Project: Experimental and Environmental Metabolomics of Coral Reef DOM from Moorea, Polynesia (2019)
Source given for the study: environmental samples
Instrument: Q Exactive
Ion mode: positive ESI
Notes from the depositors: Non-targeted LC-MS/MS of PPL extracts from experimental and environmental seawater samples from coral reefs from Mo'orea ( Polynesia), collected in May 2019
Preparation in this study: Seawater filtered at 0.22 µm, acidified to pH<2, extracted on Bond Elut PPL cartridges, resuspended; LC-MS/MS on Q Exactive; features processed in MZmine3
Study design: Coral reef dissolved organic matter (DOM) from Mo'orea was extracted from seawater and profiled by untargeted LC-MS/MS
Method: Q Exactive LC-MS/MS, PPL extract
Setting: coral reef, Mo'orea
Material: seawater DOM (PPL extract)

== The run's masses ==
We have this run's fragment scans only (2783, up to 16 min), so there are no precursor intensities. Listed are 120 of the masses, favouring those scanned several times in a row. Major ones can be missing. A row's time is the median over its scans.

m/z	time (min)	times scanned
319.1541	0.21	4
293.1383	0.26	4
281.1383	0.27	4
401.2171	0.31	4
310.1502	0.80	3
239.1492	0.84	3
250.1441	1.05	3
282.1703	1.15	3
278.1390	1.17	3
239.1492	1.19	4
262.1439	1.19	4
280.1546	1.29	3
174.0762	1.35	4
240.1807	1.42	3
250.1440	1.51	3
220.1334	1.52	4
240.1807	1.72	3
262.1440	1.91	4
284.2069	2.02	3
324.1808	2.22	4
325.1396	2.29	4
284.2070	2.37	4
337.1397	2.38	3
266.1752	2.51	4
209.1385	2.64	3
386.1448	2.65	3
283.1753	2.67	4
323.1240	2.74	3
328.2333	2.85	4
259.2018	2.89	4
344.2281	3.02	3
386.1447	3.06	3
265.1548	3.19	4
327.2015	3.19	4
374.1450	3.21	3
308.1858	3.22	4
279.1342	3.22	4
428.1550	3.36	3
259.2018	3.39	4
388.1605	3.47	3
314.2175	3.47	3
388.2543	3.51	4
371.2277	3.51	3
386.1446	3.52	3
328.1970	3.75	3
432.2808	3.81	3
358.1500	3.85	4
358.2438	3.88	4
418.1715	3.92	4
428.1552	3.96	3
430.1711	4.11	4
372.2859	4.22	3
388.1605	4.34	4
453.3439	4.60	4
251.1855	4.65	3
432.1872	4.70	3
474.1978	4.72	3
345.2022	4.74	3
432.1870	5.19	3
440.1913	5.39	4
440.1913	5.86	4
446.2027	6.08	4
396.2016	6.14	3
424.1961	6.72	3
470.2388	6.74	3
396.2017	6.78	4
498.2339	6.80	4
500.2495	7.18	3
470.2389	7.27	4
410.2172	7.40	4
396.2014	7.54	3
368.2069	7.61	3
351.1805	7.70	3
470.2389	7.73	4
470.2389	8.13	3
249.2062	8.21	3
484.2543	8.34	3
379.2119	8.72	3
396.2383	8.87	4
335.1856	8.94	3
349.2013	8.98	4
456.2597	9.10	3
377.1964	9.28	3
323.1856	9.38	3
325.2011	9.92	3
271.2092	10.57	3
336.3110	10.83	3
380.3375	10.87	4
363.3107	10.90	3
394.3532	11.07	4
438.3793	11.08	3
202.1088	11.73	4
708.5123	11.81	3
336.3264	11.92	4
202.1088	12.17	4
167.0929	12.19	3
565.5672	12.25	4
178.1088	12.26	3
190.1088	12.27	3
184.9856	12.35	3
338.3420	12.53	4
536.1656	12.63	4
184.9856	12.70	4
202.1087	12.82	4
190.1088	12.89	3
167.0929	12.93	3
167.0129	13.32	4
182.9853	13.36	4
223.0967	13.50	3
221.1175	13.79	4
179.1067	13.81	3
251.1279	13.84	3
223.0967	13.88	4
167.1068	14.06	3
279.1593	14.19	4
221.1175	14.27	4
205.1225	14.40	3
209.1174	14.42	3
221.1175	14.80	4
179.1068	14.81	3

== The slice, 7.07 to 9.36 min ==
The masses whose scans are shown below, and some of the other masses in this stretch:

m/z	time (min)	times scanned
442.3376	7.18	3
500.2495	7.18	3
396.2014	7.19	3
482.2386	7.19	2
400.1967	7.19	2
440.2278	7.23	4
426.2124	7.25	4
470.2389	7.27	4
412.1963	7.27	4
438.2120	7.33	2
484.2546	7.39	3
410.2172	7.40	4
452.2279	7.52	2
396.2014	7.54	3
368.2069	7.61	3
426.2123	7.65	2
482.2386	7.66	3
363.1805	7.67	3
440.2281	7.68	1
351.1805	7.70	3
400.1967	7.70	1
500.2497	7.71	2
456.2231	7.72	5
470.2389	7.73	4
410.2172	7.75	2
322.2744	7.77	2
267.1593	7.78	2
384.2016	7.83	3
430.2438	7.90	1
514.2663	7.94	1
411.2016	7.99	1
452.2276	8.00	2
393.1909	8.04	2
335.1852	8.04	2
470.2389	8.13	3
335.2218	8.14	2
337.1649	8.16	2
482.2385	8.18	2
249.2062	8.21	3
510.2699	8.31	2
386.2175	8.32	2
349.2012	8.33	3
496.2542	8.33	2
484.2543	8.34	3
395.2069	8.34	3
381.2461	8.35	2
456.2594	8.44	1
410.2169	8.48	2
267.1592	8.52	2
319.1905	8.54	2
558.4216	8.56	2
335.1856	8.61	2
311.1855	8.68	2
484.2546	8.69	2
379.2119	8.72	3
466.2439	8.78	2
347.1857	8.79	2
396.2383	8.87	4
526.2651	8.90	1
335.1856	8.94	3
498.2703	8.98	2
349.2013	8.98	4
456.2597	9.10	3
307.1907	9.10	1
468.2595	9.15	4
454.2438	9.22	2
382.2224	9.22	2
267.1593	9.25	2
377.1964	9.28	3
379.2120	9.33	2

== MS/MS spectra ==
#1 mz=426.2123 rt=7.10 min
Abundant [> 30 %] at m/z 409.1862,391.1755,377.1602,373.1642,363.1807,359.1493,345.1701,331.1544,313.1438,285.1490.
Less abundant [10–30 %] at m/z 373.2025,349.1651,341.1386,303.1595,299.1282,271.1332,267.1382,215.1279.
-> Likely formula C21H28O8 ([M+NH4]+, ion C21H32NO8+). Confidence 0.97.
Fragment ions: 215.1279: C11H19O4+; 267.1382: C18H19O2+; 285.1490: C18H21O3+; 299.1282: C18H19O4+; 303.1595: C18H23O4+; 313.1438: C19H21O4+; 331.1544: C19H23O5+; 341.1386: C20H21O5+; 345.1701: C20H25O5+; 349.1651: C19H25O6+ loss of C2H7NO2; 359.1493: C20H23O6+; 363.1807: C20H27O6+ loss of CH5NO2; 373.1642: C21H25O6+ loss of 2 H2O + NH3; 377.1602: C20H25O7+; 391.1755: C21H27O7+ loss of H2O + NH3; 409.1862: C21H29O8+ loss of NH3

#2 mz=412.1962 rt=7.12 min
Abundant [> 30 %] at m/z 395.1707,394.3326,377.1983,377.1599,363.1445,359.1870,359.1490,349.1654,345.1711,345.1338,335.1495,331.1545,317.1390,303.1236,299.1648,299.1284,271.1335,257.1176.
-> Likely formula C20H26O8 ([M+NH4]+, ion C20H30NO8+). Confidence 0.97.
Fragment ions: 271.1335: C17H19O3+; 299.1284: C18H19O4+; 299.1648: C19H23O3+; 303.1236: C17H19O5+; 317.1390: C18H21O5+; 331.1545: C19H23O5+; 335.1495: C18H23O6+ loss of C2H7NO2; 345.1338: C19H21O6+; 349.1654: C19H25O6+ loss of CH5NO2; 359.1490: C20H23O6+ loss of 2 H2O + NH3; 363.1445: C19H23O7+; 377.1599: C20H25O7+ loss of H2O + NH3; 395.1707: C20H27O8+ loss of NH3

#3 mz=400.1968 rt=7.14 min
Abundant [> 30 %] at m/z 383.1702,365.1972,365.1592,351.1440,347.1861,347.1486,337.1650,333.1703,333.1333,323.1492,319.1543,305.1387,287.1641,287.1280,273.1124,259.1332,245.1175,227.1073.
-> Likely formula C19H26O8 ([M+NH4]+, ion C19H30NO8+). Confidence 0.97.
Fragment ions: 259.1332: C16H19O3+; 273.1124: C16H17O4+; 287.1280: C17H19O4+; 287.1641: C18H23O3+; 305.1387: C17H21O5+; 319.1543: C18H23O5+; 323.1492: C17H23O6+ loss of C2H7NO2; 333.1333: C18H21O6+; 337.1650: C18H25O6+ loss of CH5NO2; 347.1486: C19H23O6+ loss of 2 H2O + NH3; 351.1440: C18H23O7+; 365.1592: C19H25O7+ loss of H2O + NH3; 383.1702: C19H27O8+ loss of NH3

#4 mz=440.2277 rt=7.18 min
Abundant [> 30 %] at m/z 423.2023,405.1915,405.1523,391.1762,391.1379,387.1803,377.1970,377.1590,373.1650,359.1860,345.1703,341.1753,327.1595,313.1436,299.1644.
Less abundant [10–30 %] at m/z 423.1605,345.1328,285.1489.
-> Likely formula C22H30O8 ([M+NH4]+, ion C22H34NO8+). Confidence 0.96.
Fragment ions: 299.1644: C19H23O3+; 313.1436: C19H21O4+; 327.1595: C20H23O4+; 341.1753: C21H25O4+; 345.1328: C19H21O6+; 345.1703: C20H25O5+; 359.1860: C21H27O5+; 373.1650: C21H25O6+; 377.1590: C20H25O7+; 377.1970: C21H29O6+ loss of CH5NO2; 387.1803: C22H27O6+ loss of 2 H2O + NH3; 391.1762: C21H27O7+; 405.1915: C22H29O7+ loss of H2O + NH3; 423.2023: C22H31O8+ loss of NH3

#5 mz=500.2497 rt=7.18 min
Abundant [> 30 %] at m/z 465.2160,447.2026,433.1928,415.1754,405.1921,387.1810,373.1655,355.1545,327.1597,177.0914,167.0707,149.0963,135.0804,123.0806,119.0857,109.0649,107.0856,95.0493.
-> The ion is C24H38NO10+. Confidence 0.99.
Fragment ions: 95.0493: C6H7O+; 107.0856: C8H11+; 109.0649: C7H9O+; 119.0857: C9H11+; 123.0806: C8H11O+; 135.0804: C9H11O+; 149.0963: C10H13O+; 167.0707: C9H11O3+; 177.0914: C11H13O2+; 355.1545: C21H23O5+; 373.1655: C21H25O6+; 387.1810: C22H27O6+; 405.1921: C22H29O7+; 415.1754: C23H27O7+; 447.2026: C24H31O8+ loss of 2 H2O + NH3

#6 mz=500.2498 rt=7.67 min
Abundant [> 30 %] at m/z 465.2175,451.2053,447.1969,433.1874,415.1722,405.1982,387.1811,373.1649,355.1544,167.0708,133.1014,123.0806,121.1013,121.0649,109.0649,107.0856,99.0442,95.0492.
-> Likely formula C24H34O10 ([M+NH4]+, ion C24H38NO10+). Confidence 0.98.
Fragment ions: 95.0492: C6H7O+; 99.0442: C5H7O2+; 107.0856: C8H11+; 109.0649: C7H9O+; 121.0649: C8H9O+; 121.1013: C9H13+; 123.0806: C8H11O+; 133.1014: C10H13+; 167.0708: C9H11O3+; 355.1544: C21H23O5+; 373.1649: C21H25O6+; 387.1811: C22H27O6+; 433.1874: C23H29O8+

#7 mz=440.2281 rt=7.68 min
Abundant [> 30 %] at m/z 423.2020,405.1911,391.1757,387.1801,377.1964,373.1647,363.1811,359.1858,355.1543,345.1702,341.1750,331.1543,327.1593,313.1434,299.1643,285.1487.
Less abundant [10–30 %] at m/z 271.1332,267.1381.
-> Likely formula C22H30O8 ([M+NH4]+, ion C22H34NO8+). Confidence 0.96.
Fragment ions: 299.1643: C19H23O3+; 313.1434: C19H21O4+; 327.1593: C20H23O4+; 331.1543: C19H23O5+; 341.1750: C21H25O4+; 345.1702: C20H25O5+; 355.1543: C21H23O5+; 359.1858: C21H27O5+; 363.1811: C20H27O6+ loss of C2H7NO2; 373.1647: C21H25O6+; 377.1964: C21H29O6+ loss of CH5NO2; 387.1801: C22H27O6+ loss of 2 H2O + NH3; 391.1757: C21H27O7+; 405.1911: C22H29O7+ loss of H2O + NH3; 423.2020: C22H31O8+ loss of NH3

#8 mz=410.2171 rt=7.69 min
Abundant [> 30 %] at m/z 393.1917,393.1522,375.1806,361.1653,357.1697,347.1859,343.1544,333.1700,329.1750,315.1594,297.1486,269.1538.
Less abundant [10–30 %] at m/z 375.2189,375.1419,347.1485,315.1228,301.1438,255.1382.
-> Likely formula C21H28O7 ([M+NH4]+, ion C21H32NO7+). Confidence 0.97.
Fragment ions: 269.1538: C18H21O2+; 297.1486: C19H21O3+; 301.1438: C18H21O4+; 315.1228: C18H19O5+; 315.1594: C19H23O4+; 329.1750: C20H25O4+; 333.1700: C19H25O5+ loss of C2H7NO2; 343.1544: C20H23O5+; 347.1485: C19H23O6+; 347.1859: C20H27O5+ loss of CH5NO2; 357.1697: C21H25O5+ loss of 2 H2O + NH3; 361.1653: C20H25O6+; 375.1806: C21H27O6+ loss of H2O + NH3; 393.1917: C21H29O7+ loss of NH3

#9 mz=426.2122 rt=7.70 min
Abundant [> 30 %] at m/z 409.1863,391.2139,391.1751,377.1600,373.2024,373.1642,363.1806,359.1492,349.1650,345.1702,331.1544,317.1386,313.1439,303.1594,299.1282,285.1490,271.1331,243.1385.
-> Likely formula C21H28O8 ([M+NH4]+, ion C21H32NO8+). Confidence 0.99.
Fragment ions: 243.1385: C16H19O2+; 285.1490: C18H21O3+; 299.1282: C18H19O4+; 303.1594: C18H23O4+; 313.1439: C19H21O4+; 317.1386: C18H21O5+; 331.1544: C19H23O5+; 345.1702: C20H25O5+; 349.1650: C19H25O6+ loss of C2H7NO2; 359.1492: C20H23O6+; 363.1806: C20H27O6+ loss of CH5NO2; 373.1642: C21H25O6+ loss of 2 H2O + NH3; 377.1600: C20H25O7+; 391.1751: C21H27O7+ loss of H2O + NH3; 409.1863: C21H29O8+ loss of NH3

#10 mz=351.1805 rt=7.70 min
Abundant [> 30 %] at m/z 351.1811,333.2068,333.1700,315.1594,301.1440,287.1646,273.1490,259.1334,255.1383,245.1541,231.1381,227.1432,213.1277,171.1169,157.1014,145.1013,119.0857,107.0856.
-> The ion is C19H27O6+. Confidence 1.00.
Fragment ions: 107.0856: C8H11+; 119.0857: C9H11+; 145.1013: C11H13+; 157.1014: C12H13+; 171.1169: C13H15+; 213.1277: C15H17O+; 227.1432: C16H19O+; 231.1381: C15H19O2+; 245.1541: C16H21O2+; 255.1383: C17H19O2+; 259.1334: C16H19O3+ loss of C3H8O3; 273.1490: C17H21O3+ loss of C2H6O3; 287.1646: C18H23O3+ loss of CH2O2 + H2O; 301.1440: C18H21O4+; 315.1594: C19H23O4+ loss of 2 H2O; 333.1700: C19H25O5+ loss of H2O; 351.1811: C19H27O6+ (precursor)

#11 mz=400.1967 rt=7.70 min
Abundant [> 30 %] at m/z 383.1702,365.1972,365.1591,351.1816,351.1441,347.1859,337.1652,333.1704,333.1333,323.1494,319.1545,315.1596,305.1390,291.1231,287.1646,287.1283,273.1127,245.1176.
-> The ion is C19H30NO8+. Confidence 1.00.
Fragment ions: 273.1127: C16H17O4+; 287.1283: C17H19O4+; 287.1646: C18H23O3+; 291.1231: C16H19O5+; 305.1390: C17H21O5+; 319.1545: C18H23O5+; 323.1494: C17H23O6+ loss of C2H7NO2; 333.1333: C18H21O6+; 337.1652: C18H25O6+ loss of CH5NO2; 351.1441: C18H23O7+; 365.1591: C19H25O7+ loss of H2O + NH3; 383.1702: C19H27O8+ loss of NH3

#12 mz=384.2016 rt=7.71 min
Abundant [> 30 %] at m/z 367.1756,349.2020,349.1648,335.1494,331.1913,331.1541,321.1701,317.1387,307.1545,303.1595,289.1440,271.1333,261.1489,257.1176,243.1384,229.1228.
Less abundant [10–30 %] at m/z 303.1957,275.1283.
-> Likely formula C19H26O7 ([M+NH4]+, ion C19H30NO7+). Confidence 0.99.
Fragment ions: 243.1384: C16H19O2+; 257.1176: C16H17O3+; 261.1489: C16H21O3+; 271.1333: C17H19O3+; 275.1283: C16H19O4+; 289.1440: C17H21O4+; 303.1595: C18H23O4+; 307.1545: C17H23O5+ loss of C2H7NO2; 317.1387: C18H21O5+; 321.1701: C18H25O5+ loss of CH5NO2; 331.1541: C19H23O5+ loss of 2 H2O + NH3; 335.1494: C18H23O6+; 349.1648: C19H25O6+ loss of H2O + NH3; 367.1756: C19H27O7+ loss of NH3

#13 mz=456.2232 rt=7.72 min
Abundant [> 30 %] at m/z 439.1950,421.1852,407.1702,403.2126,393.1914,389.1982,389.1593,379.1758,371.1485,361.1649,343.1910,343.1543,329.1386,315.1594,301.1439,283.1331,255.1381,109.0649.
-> Likely formula C22H30O9 ([M+NH4]+, ion C22H34NO9+). Confidence 0.95.
Fragment ions: 109.0649: C7H9O+; 315.1594: C19H23O4+; 329.1386: C19H21O5+; 343.1543: C20H23O5+; 343.1910: C21H27O4+; 361.1649: C20H25O6+; 371.1485: C21H23O6+; 379.1758: C20H27O7+ loss of C2H7NO2; 389.1593: C21H25O7+; 393.1914: C21H29O7+ loss of CH5NO2; 407.1702: C21H27O8+; 421.1852: C22H29O8+ loss of H2O + NH3

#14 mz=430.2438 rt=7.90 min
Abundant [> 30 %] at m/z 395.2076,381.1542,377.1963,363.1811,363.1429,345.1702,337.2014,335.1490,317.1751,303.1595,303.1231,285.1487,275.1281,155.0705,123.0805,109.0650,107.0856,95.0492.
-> The ion is C21H36NO8+. Confidence 0.98.
Fragment ions: 95.0492: C6H7O+; 107.0856: C8H11+; 109.0650: C7H9O+; 123.0805: C8H11O+; 155.0705: C8H11O3+; 285.1487: C18H21O3+; 303.1595: C18H23O4+; 317.1751: C19H25O4+; 335.1490: C18H23O6+; 337.2014: C19H29O5+ loss of C2H7NO3; 345.1702: C20H25O5+; 363.1811: C20H27O6+; 377.1963: C21H29O6+ loss of 2 H2O + NH3; 395.2076: C21H31O7+ loss of H2O + NH3

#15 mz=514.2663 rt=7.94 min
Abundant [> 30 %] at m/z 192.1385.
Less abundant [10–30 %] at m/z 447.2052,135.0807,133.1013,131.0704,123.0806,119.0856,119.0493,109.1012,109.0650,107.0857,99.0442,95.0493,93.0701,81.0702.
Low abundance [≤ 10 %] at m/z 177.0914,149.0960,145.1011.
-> The ion is C25H40NO10+. Confidence 0.95.
Fragment ions: 81.0702: C6H9+; 93.0701: C7H9+; 95.0493: C6H7O+; 99.0442: C5H7O2+; 107.0857: C8H11+; 109.0650: C7H9O+; 109.1012: C8H13+; 119.0493: C8H7O+; 119.0856: C9H11+; 123.0806: C8H11O+; 131.0704: C6H11O3+; 133.1013: C10H13+; 135.0807: C9H11O+; 145.1011: C11H13+; 149.0960: C10H13O+; 177.0914: C11H13O2+; 192.1385: C12H18NO+

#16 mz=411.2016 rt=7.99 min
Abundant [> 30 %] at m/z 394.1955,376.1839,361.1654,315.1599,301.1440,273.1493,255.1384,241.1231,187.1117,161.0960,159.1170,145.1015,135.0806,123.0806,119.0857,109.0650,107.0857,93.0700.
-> Likely formula C21H30O8 ([M+H]+, ion C21H31O8+). Confidence 0.88.
Fragment ions: 93.0700: C7H9+; 107.0857: C8H11+; 109.0650: C7H9O+; 119.0857: C9H11+; 123.0806: C8H11O+; 135.0806: C9H11O+; 145.1015: C11H13+; 159.1170: C12H15+; 161.0960: C11H13O+; 187.1117: C13H15O+; 273.1493: C17H21O3+; 301.1440: C18H21O4+; 315.1599: C19H23O4+; 361.1654: C20H25O6+

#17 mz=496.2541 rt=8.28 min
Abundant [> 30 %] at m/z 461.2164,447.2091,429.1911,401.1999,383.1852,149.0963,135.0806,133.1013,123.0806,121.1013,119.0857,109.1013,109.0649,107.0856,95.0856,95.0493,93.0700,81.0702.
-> Likely formula C25H34O9 ([M+NH4]+, ion C25H38NO9+). Confidence 0.98.
Fragment ions: 81.0702: C6H9+; 93.0700: C7H9+; 95.0493: C6H7O+; 95.0856: C7H11+; 107.0856: C8H11+; 109.0649: C7H9O+; 109.1013: C8H13+; 119.0857: C9H11+; 121.1013: C9H13+; 123.0806: C8H11O+; 133.1013: C10H13+; 135.0806: C9H11O+; 149.0963: C10H13O+; 383.1852: C23H27O5+; 429.1911: C24H29O7+; 461.2164: C25H33O8+ loss of H2O + NH3

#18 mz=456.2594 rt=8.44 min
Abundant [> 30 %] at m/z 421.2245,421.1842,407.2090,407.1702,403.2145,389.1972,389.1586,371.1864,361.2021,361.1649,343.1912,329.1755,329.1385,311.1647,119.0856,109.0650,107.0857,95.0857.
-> Likely formula C23H34O8 ([M+NH4]+, ion C23H38NO8+). Confidence 0.95.
Fragment ions: 95.0857: C7H11+; 107.0857: C8H11+; 109.0650: C7H9O+; 119.0856: C9H11+; 311.1647: C20H23O3+; 329.1755: C20H25O4+; 343.1912: C21H27O4+; 361.1649: C20H25O6+; 361.2021: C21H29O5+; 371.1864: C22H27O5+; 389.1972: C22H29O6+

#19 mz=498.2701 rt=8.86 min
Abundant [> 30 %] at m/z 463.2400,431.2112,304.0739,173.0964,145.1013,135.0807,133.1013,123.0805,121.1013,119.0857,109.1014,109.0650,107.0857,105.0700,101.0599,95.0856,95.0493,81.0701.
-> Likely formula C25H36O9 ([M+NH4]+, ion C25H40NO9+). Confidence 0.95.
Fragment ions: 81.0701: C6H9+; 95.0493: C6H7O+; 95.0856: C7H11+; 101.0599: C5H9O2+; 105.0700: C8H9+; 107.0857: C8H11+; 109.0650: C7H9O+; 109.1014: C8H13+; 119.0857: C9H11+; 121.1013: C9H13+; 123.0805: C8H11O+; 133.1013: C10H13+; 135.0807: C9H11O+; 145.1013: C11H13+; 173.0964: C12H13O+

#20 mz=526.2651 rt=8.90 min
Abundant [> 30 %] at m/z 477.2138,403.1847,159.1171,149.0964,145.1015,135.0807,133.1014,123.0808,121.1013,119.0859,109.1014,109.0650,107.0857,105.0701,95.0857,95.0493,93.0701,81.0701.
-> The ion is C26H40NO10+. Confidence 0.98.
Fragment ions: 81.0701: C6H9+; 93.0701: C7H9+; 95.0493: C6H7O+; 95.0857: C7H11+; 105.0701: C8H9+; 107.0857: C8H11+; 109.0650: C7H9O+; 109.1014: C8H13+; 119.0859: C9H11+; 121.1013: C9H13+; 123.0808: C8H11O+; 133.1014: C10H13+; 135.0807: C9H11O+; 145.1015: C11H13+; 149.0964: C10H13O+; 159.1171: C12H15+; 403.1847: C18H29NO9+•; 477.2138: C25H33O9+

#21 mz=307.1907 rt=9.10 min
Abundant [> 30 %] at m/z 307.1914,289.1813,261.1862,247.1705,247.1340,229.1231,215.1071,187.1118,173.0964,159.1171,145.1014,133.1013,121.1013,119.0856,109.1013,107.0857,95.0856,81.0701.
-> The ion is C18H27O4+. Confidence 1.00.
Fragment ions: 81.0701: C6H9+; 95.0856: C7H11+; 107.0857: C8H11+; 109.1013: C8H13+; 119.0856: C9H11+; 121.1013: C9H13+; 133.1013: C10H13+; 145.1014: C11H13+; 159.1171: C12H15+; 173.0964: C12H13O+; 187.1118: C13H15O+; 229.1231: C15H17O2+; 247.1340: C15H19O3+ loss of C3H8O; 247.1705: C16H23O2+ loss of C2H4O2; 261.1862: C17H25O2+ loss of CH2O2; 307.1914: C18H27O4+ (precursor)

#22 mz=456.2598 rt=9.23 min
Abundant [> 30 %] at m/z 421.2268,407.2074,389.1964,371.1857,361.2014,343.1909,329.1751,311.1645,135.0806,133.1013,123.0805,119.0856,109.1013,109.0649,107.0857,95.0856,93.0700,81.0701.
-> Likely formula C23H34O8 ([M+NH4]+, ion C23H38NO8+). Confidence 0.95.
Fragment ions: 81.0701: C6H9+; 93.0700: C7H9+; 95.0856: C7H11+; 107.0857: C8H11+; 109.0649: C7H9O+; 109.1013: C8H13+; 119.0856: C9H11+; 123.0805: C8H11O+; 133.1013: C10H13+; 135.0806: C9H11O+; 311.1645: C20H23O3+; 329.1751: C20H25O4+; 343.1909: C21H27O4+; 361.2014: C21H29O5+; 371.1857: C22H27O5+; 389.1964: C22H29O6+; 407.2074: C22H31O7+

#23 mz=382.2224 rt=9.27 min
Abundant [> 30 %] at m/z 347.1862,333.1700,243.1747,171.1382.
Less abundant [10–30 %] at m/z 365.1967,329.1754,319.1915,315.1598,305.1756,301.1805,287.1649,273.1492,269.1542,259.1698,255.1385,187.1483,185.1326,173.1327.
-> Likely formula C20H28O6 ([M+NH4]+, ion C20H32NO6+). Confidence 0.98.
Fragment ions: 171.1382: C10H19O2+; 173.1327: C13H17+; 185.1326: C14H17+; 187.1483: C14H19+; 243.1747: C17H23O+; 255.1385: C17H19O2+; 259.1698: C17H23O2+; 269.1542: C18H21O2+; 273.1492: C17H21O3+; 287.1649: C18H23O3+; 301.1805: C19H25O3+; 305.1756: C18H25O4+ loss of C2H7NO2; 315.1598: C19H23O4+; 319.1915: C19H27O4+ loss of CH5NO2; 329.1754: C20H25O4+ loss of 2 H2O + NH3; 333.1700: C19H25O5+; 347.1862: C20H27O5+ loss of H2O + NH3; 365.1967: C20H29O6+ loss of NH3

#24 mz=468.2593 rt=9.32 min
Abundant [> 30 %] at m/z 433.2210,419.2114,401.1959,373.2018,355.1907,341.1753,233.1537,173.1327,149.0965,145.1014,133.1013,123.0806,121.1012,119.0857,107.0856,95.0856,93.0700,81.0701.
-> Likely formula C24H34O8 ([M+NH4]+, ion C24H38NO8+). Confidence 0.96.
Fragment ions: 81.0701: C6H9+; 93.0700: C7H9+; 95.0856: C7H11+; 107.0856: C8H11+; 119.0857: C9H11+; 121.1012: C9H13+; 123.0806: C8H11O+; 133.1013: C10H13+; 145.1014: C11H13+; 149.0965: C10H13O+; 173.1327: C13H17+; 233.1537: C15H21O2+; 341.1753: C21H25O4+; 355.1907: C22H27O4+; 373.2018: C22H29O5+; 401.1959: C23H29O6+

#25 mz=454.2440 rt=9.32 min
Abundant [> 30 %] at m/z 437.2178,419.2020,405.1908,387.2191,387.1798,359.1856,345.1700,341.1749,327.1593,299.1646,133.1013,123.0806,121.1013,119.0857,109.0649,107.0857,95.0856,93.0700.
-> Likely formula C23H32O8 ([M+NH4]+, ion C23H36NO8+). Confidence 0.96. Class: Prenol lipids.
Fragment ions: 93.0700: C7H9+; 95.0856: C7H11+; 107.0857: C8H11+; 109.0649: C7H9O+; 119.0857: C9H11+; 121.1013: C9H13+; 123.0806: C8H11O+; 133.1013: C10H13+; 327.1593: C20H23O4+; 341.1749: C21H25O4+; 345.1700: C20H25O5+; 359.1856: C21H27O5+; 387.1798: C22H27O6+; 405.1908: C22H29O7+; 437.2178: C23H33O8+ loss of NH3

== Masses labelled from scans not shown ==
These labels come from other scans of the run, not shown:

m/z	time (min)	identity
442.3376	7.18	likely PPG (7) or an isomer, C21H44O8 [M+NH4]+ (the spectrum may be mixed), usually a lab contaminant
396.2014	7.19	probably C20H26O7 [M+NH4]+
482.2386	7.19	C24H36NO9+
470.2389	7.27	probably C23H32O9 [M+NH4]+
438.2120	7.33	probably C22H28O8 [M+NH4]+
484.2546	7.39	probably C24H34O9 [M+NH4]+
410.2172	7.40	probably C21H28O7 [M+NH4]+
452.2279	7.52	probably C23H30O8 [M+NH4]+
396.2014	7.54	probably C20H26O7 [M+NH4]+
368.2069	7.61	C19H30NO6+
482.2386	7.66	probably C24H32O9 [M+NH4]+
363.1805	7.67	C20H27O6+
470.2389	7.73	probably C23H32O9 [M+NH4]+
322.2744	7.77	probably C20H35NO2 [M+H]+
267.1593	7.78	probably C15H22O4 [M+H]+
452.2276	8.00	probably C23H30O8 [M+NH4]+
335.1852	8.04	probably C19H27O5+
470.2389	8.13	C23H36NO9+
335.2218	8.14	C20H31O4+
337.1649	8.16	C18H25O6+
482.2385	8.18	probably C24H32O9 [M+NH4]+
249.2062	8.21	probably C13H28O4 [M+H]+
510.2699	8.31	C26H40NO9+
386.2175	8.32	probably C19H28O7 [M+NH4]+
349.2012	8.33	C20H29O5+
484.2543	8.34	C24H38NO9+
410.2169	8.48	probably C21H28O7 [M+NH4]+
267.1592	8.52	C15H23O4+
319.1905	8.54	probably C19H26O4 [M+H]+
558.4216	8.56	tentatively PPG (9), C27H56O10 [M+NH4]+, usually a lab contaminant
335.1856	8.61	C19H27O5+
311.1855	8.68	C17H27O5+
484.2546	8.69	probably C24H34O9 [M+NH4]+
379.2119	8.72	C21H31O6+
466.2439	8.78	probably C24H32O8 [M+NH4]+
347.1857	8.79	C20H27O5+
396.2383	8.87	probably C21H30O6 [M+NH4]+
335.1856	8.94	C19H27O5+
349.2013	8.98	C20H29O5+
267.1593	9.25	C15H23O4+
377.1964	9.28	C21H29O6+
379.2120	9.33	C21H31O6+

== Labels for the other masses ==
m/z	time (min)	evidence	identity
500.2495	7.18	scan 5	C24H38NO10+
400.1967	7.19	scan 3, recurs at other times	probably C19H26O8 [M+NH4]+ (perhaps background, or a peak's tail)
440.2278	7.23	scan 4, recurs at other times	probably C22H30O8 [M+NH4]+ (perhaps background, or a peak's tail)
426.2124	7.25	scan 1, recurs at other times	probably C21H28O8 [M+NH4]+ (perhaps background, or a peak's tail)
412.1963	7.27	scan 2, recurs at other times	probably C20H26O8 [M+NH4]+ (perhaps background, or a peak's tail)
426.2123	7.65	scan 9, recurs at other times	probably C21H28O8 [M+NH4]+ (perhaps background, or a peak's tail)
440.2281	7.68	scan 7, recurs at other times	probably C22H30O8 [M+NH4]+ (perhaps background, or a peak's tail)
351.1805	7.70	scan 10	C19H27O6+
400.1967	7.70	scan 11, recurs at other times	C19H30NO8+ (perhaps background, or a peak's tail)
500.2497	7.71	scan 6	probably C24H34O10 [M+NH4]+
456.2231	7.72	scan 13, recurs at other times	probably C22H30O9 [M+NH4]+ (perhaps background, or a peak's tail)
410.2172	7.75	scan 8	probably C21H28O7 [M+NH4]+
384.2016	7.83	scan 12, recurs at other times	probably C19H26O7 [M+NH4]+ (perhaps background, or a peak's tail)
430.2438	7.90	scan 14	C21H36NO8+
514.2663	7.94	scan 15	C25H40NO10+
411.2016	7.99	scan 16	probably C21H30O8 [M+H]+
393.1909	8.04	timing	probably [M+H-H2O]+ of the molecule that gives 411.2016 (C21H30O8)
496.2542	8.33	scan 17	probably C25H34O9 [M+NH4]+
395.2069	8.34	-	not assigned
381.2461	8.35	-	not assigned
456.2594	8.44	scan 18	probably C23H34O8 [M+NH4]+
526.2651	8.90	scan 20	C26H40NO10+
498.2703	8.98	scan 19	probably C25H36O9 [M+NH4]+
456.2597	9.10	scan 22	probably C23H34O8 [M+NH4]+
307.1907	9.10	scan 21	C18H27O4+
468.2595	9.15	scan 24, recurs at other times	probably C24H34O8 [M+NH4]+ (perhaps background, or a peak's tail)
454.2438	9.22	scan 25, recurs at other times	probably C23H32O8 [M+NH4]+ (perhaps background, or a peak's tail)
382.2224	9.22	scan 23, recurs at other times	probably C20H28O6 [M+NH4]+ (perhaps background, or a peak's tail)

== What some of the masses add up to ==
- At 7.99 min, 2 masses probably come from one molecule, C21H30O8: 411.2016 [M+H]+ and 393.1909 [M+H-H2O]+.